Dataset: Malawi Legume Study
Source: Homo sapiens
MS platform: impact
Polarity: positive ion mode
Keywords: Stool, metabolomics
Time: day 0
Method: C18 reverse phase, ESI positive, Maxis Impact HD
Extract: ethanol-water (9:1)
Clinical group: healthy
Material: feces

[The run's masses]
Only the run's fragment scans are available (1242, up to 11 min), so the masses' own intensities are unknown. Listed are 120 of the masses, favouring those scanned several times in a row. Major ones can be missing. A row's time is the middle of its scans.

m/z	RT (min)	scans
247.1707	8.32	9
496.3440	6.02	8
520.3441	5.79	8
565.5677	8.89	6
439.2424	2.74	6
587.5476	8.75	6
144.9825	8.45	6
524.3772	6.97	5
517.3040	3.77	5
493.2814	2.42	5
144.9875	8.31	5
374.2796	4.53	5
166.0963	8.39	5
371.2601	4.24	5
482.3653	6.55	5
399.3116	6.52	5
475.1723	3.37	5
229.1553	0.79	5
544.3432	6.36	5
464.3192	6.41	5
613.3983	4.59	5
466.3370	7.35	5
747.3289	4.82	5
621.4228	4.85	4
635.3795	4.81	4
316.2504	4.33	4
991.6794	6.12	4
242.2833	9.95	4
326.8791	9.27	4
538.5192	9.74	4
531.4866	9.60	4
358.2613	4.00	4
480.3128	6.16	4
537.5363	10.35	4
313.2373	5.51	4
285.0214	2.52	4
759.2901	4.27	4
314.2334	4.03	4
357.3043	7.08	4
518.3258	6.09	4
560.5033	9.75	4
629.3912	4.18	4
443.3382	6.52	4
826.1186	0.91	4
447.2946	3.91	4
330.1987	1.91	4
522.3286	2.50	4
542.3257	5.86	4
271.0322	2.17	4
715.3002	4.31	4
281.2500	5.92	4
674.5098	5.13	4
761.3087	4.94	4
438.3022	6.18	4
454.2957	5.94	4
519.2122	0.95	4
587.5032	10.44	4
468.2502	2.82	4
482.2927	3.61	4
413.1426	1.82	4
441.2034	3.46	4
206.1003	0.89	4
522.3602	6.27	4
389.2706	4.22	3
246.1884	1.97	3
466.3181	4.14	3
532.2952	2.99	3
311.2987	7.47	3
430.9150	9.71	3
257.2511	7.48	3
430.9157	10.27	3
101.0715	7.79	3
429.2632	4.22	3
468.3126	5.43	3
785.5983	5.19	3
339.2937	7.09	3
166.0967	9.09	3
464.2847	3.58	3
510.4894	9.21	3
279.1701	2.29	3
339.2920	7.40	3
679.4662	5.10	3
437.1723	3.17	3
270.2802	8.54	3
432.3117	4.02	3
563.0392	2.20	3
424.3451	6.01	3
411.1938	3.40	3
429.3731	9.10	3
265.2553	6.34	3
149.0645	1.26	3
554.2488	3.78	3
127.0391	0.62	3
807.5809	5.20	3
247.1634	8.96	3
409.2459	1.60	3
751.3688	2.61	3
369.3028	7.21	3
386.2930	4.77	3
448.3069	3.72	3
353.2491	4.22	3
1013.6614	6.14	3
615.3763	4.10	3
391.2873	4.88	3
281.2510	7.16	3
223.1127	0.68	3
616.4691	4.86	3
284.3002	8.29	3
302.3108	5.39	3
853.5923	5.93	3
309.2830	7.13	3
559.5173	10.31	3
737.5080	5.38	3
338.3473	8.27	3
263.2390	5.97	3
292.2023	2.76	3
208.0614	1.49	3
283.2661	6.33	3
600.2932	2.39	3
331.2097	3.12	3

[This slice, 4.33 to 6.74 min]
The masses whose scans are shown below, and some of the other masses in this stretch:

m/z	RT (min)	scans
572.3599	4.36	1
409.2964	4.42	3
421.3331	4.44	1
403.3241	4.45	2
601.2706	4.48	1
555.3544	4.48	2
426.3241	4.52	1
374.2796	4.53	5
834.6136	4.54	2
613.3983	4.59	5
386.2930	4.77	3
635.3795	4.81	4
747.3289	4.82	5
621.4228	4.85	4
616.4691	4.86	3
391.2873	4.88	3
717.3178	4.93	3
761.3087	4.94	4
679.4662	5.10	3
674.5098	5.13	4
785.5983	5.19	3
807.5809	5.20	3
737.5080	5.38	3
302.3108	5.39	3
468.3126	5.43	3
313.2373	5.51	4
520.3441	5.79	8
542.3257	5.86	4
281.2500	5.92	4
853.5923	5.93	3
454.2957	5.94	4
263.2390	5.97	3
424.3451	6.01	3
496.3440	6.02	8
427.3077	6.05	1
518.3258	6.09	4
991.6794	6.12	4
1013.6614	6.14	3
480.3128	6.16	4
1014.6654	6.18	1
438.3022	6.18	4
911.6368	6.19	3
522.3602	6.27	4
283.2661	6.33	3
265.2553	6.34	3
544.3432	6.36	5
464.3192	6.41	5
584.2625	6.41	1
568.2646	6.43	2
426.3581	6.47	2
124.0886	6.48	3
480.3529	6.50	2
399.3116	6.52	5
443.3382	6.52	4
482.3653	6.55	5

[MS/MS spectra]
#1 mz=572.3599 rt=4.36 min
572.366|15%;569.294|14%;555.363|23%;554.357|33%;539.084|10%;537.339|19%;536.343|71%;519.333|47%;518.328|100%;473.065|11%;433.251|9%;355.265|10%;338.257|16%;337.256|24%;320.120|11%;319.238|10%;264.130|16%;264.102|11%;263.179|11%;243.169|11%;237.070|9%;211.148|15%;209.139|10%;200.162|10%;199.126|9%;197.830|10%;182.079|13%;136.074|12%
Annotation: Ion formula probably C33H50NO7+. (p = 0.80)

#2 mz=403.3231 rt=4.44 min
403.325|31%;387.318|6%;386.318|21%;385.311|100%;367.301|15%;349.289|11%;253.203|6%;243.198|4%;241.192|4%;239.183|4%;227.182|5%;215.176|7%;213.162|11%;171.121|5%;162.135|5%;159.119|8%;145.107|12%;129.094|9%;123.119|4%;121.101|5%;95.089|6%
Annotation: The ion is C26H43O3+. A better scan would help confirm this. (p = 0.96)

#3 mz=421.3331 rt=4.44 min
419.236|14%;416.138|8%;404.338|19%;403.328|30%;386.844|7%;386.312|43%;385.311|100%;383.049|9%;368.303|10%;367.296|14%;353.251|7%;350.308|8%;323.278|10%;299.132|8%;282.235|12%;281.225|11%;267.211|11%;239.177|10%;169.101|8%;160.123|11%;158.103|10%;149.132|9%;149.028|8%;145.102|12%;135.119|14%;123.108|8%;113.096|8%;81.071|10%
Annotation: Ion formula probably C26H45O4+.

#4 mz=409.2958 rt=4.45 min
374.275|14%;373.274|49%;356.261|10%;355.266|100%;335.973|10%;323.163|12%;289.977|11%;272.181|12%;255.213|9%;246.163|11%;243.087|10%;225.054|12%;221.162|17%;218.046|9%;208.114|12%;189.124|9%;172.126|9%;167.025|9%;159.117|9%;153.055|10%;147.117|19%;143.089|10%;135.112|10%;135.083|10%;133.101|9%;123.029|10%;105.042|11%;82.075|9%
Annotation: Ion formula probably C24H41O5+. (p = 0.86)

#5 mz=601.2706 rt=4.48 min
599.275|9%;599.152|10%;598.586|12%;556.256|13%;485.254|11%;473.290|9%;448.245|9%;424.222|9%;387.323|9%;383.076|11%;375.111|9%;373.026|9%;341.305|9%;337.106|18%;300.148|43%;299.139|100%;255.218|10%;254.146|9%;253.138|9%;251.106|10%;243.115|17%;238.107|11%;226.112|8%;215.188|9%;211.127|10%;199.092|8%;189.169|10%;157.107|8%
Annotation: Ion formula probably C33H37N4O7+. A better scan would help confirm this. (p = 0.75)

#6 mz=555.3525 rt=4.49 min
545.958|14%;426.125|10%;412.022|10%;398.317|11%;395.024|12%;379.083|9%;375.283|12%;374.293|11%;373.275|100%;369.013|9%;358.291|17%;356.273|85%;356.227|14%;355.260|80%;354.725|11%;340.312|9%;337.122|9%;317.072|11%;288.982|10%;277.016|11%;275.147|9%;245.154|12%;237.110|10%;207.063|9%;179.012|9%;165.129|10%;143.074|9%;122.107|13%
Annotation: Ion formula probably C30H51O9+. A better scan would help confirm this.

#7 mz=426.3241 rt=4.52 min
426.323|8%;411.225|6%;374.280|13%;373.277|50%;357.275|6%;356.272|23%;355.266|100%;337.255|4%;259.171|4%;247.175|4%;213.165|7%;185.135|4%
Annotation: The ion is C24H44NO5+. A better scan would help confirm this.

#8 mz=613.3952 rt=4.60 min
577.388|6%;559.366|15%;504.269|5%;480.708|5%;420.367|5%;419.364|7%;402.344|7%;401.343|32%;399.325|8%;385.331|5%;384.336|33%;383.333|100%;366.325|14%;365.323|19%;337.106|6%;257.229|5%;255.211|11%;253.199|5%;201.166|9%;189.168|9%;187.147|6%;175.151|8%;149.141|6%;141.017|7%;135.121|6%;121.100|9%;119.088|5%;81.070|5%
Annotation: Tentatively cholestane-3,7,12,25-tetrol-3-glucuronide, CC(CCCC(C)(C)O)C1CCC2C3C(O)CC4CC(OC5OC(C(=O)O)C(O)C(O)C5O)CCC4(C)C3CC(O)C12C or a related isomer (C33H56O10, [M+H]+). (p = 0.51). Class: Steroids and steroid derivatives.
Ranked candidates for C33H56O10 [M+H]+:
cholestane-3,7,12,25-tetrol-3-glucuronide, CC(CCCC(C)(C)O)C1CCC2C3C(O)CC4CC(OC5OC(C(=O)O)C(O)C(O)C5O)CCC4(C)C3CC(O)C12C: 19%
none of these: 81%

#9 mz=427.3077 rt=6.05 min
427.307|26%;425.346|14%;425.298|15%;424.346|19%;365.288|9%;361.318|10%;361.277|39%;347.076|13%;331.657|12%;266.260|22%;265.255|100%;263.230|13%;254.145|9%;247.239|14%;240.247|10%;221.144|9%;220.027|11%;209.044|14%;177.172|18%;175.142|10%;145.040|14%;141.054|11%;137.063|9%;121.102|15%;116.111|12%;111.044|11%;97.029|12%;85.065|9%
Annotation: Mass differences fit C6H12O6 to 247.239. Fragments with one fitting formula: 121.102 C9H13+.

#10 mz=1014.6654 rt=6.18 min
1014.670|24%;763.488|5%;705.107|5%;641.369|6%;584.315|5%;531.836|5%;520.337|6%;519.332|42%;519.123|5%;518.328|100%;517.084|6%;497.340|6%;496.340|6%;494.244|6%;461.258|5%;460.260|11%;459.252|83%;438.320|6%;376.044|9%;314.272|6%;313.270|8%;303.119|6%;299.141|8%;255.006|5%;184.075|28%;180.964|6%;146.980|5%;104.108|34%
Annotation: The ion is C48H100N2NaO14P2+. What was isolated is the M+1 isotope of that ion. (p = 0.95)

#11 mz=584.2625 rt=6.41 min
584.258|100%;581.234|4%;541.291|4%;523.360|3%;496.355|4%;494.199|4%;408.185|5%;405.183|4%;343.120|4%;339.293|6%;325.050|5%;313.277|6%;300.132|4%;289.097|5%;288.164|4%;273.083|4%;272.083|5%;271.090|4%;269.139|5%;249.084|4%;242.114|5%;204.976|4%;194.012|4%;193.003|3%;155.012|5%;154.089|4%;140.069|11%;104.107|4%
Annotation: Fragments with one fitting formula: 104.107 C5H14NO+.

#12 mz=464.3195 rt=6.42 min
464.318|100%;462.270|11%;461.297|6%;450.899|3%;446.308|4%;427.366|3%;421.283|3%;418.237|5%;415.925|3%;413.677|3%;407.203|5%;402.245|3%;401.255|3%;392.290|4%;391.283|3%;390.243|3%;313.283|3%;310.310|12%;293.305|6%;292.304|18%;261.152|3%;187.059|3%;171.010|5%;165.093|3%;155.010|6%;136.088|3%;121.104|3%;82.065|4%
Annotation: Mass differences fit H2O to 446.308. Fragments with one fitting formula: 82.065 C5H8N+.

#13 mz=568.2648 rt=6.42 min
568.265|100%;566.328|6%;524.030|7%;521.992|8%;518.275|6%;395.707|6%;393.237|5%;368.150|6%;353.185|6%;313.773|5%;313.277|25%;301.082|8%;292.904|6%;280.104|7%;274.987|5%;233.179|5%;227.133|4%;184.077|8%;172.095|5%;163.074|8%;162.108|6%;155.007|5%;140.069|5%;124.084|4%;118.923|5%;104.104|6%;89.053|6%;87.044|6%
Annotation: Fragments with one fitting formula: 87.044 C4H7O2+.

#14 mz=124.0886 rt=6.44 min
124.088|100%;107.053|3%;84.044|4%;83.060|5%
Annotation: Ion formula probably C6H10N3+. A better scan would help confirm this.

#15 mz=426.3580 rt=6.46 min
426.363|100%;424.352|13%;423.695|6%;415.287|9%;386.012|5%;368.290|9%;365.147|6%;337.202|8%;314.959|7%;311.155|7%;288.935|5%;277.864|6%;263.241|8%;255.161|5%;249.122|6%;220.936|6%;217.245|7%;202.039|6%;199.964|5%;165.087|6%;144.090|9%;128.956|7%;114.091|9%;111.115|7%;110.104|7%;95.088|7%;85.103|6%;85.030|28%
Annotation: Fragments with one fitting formula: 85.103 C6H13+, 85.030 C4H5O2+.

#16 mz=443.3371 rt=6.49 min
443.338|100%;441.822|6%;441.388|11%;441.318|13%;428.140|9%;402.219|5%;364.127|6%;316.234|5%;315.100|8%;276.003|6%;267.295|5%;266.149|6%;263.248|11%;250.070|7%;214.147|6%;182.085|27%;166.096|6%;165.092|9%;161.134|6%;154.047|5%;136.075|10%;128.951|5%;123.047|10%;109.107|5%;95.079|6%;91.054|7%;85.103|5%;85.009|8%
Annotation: Ion formula probably C23H48NaO6+. This ion alone may not settle the call.

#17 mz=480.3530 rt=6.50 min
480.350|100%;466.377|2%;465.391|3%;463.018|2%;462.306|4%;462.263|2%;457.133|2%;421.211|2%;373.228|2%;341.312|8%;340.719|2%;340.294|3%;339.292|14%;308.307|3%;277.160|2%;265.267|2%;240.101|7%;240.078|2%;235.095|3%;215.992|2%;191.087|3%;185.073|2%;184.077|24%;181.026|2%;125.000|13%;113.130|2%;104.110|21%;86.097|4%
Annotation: Fragments with one fitting formula: 86.097 C5H12N+.

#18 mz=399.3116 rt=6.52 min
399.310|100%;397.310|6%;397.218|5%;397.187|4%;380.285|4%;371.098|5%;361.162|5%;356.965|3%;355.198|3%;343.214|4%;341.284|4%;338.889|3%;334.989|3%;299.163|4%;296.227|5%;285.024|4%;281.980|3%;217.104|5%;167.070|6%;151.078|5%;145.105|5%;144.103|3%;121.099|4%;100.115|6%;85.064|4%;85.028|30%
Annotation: Ion formula probably C21H44NaO5+. This ion alone may not settle the call.

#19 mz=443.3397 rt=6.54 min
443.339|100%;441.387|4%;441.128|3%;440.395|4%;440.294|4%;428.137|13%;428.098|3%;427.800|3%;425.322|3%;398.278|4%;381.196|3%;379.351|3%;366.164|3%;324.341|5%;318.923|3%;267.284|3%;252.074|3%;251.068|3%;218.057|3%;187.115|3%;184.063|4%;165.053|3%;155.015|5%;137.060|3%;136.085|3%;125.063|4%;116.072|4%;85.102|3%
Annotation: Mass differences fit C2H7N to 398.278. Fragments with one fitting formula: 85.102 C6H13+.

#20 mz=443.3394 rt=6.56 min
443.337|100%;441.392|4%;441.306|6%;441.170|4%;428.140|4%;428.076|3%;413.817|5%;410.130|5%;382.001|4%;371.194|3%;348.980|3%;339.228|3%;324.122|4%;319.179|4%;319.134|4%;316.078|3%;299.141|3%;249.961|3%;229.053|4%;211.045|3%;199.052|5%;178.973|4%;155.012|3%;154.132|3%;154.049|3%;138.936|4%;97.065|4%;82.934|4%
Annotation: Ion formula probably C23H48NaO6+. This ion alone may not settle the call.

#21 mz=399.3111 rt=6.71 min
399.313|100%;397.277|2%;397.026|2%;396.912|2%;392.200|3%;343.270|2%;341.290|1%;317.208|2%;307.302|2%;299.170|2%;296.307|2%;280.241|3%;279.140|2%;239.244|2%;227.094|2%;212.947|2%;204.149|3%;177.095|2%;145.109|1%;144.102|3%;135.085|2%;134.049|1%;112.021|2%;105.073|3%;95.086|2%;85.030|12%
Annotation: Fragments with one fitting formula: 95.086 C7H11+, 85.030 C4H5O2+.

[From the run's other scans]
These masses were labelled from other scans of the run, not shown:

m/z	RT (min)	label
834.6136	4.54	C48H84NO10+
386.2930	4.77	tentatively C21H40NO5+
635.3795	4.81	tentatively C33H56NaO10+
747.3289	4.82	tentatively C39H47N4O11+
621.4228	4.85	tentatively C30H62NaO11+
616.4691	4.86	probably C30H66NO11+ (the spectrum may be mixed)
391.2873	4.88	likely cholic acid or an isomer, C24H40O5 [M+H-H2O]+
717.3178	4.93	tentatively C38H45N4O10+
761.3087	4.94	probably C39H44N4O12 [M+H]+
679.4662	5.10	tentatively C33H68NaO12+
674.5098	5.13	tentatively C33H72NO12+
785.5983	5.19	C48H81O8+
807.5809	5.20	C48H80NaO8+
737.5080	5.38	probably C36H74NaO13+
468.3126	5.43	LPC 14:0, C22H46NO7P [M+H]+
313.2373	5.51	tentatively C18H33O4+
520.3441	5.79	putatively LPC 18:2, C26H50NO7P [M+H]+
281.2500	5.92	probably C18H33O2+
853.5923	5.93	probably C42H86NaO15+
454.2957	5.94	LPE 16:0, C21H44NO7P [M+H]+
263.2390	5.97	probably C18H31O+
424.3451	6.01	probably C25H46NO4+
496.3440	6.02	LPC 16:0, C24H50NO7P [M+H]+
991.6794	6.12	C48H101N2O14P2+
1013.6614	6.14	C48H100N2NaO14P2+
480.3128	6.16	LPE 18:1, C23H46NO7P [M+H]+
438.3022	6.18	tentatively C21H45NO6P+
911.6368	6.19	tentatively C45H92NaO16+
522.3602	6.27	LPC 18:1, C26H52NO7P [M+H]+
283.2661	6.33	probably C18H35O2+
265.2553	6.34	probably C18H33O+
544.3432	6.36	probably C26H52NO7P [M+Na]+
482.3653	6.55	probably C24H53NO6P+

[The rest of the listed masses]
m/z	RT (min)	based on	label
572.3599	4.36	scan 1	tentatively C33H50NO7+
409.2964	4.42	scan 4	tentatively C24H41O5+
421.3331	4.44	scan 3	tentatively C26H45O4+
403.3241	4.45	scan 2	probably C26H43O3+
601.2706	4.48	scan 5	tentatively C33H37N4O7+
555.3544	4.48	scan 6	tentatively C30H51O9+
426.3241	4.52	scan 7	probably C24H44NO5+
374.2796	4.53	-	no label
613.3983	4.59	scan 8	tentatively cholestane-3,7,12,25-tetrol-3-glucuronide or an isomer, C33H56O10 [M+H]+
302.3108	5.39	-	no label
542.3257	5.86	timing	probably [M+Na]+ of the molecule that gives 520.3441 (putatively LPC 18:2)
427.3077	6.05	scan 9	no label
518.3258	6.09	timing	probably [M+Na]+ of the molecule that gives 496.3440 (LPC 16:0)
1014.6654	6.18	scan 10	perhaps an isotope peak of C48H100N2NaO14P2+
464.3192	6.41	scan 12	no label
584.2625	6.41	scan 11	no label
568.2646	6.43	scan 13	no label
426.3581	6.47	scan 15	no label
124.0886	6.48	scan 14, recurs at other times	tentatively C6H10N3+ (perhaps background, or a peak's tail)
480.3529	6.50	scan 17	no label
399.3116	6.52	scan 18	tentatively C21H44NaO5+
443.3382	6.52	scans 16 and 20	tentatively C23H48NaO6+

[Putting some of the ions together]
- At 5.79 min, 2 masses probably come from one molecule, putatively LPC 18:2 (C26H50NO7P): 520.3441 [M+H]+ and 542.3257 [M+Na]+.
- At 6.02 min, 2 masses probably come from one molecule, LPC 16:0 (C24H50NO7P): 496.3440 [M+H]+ and 518.3258 [M+Na]+.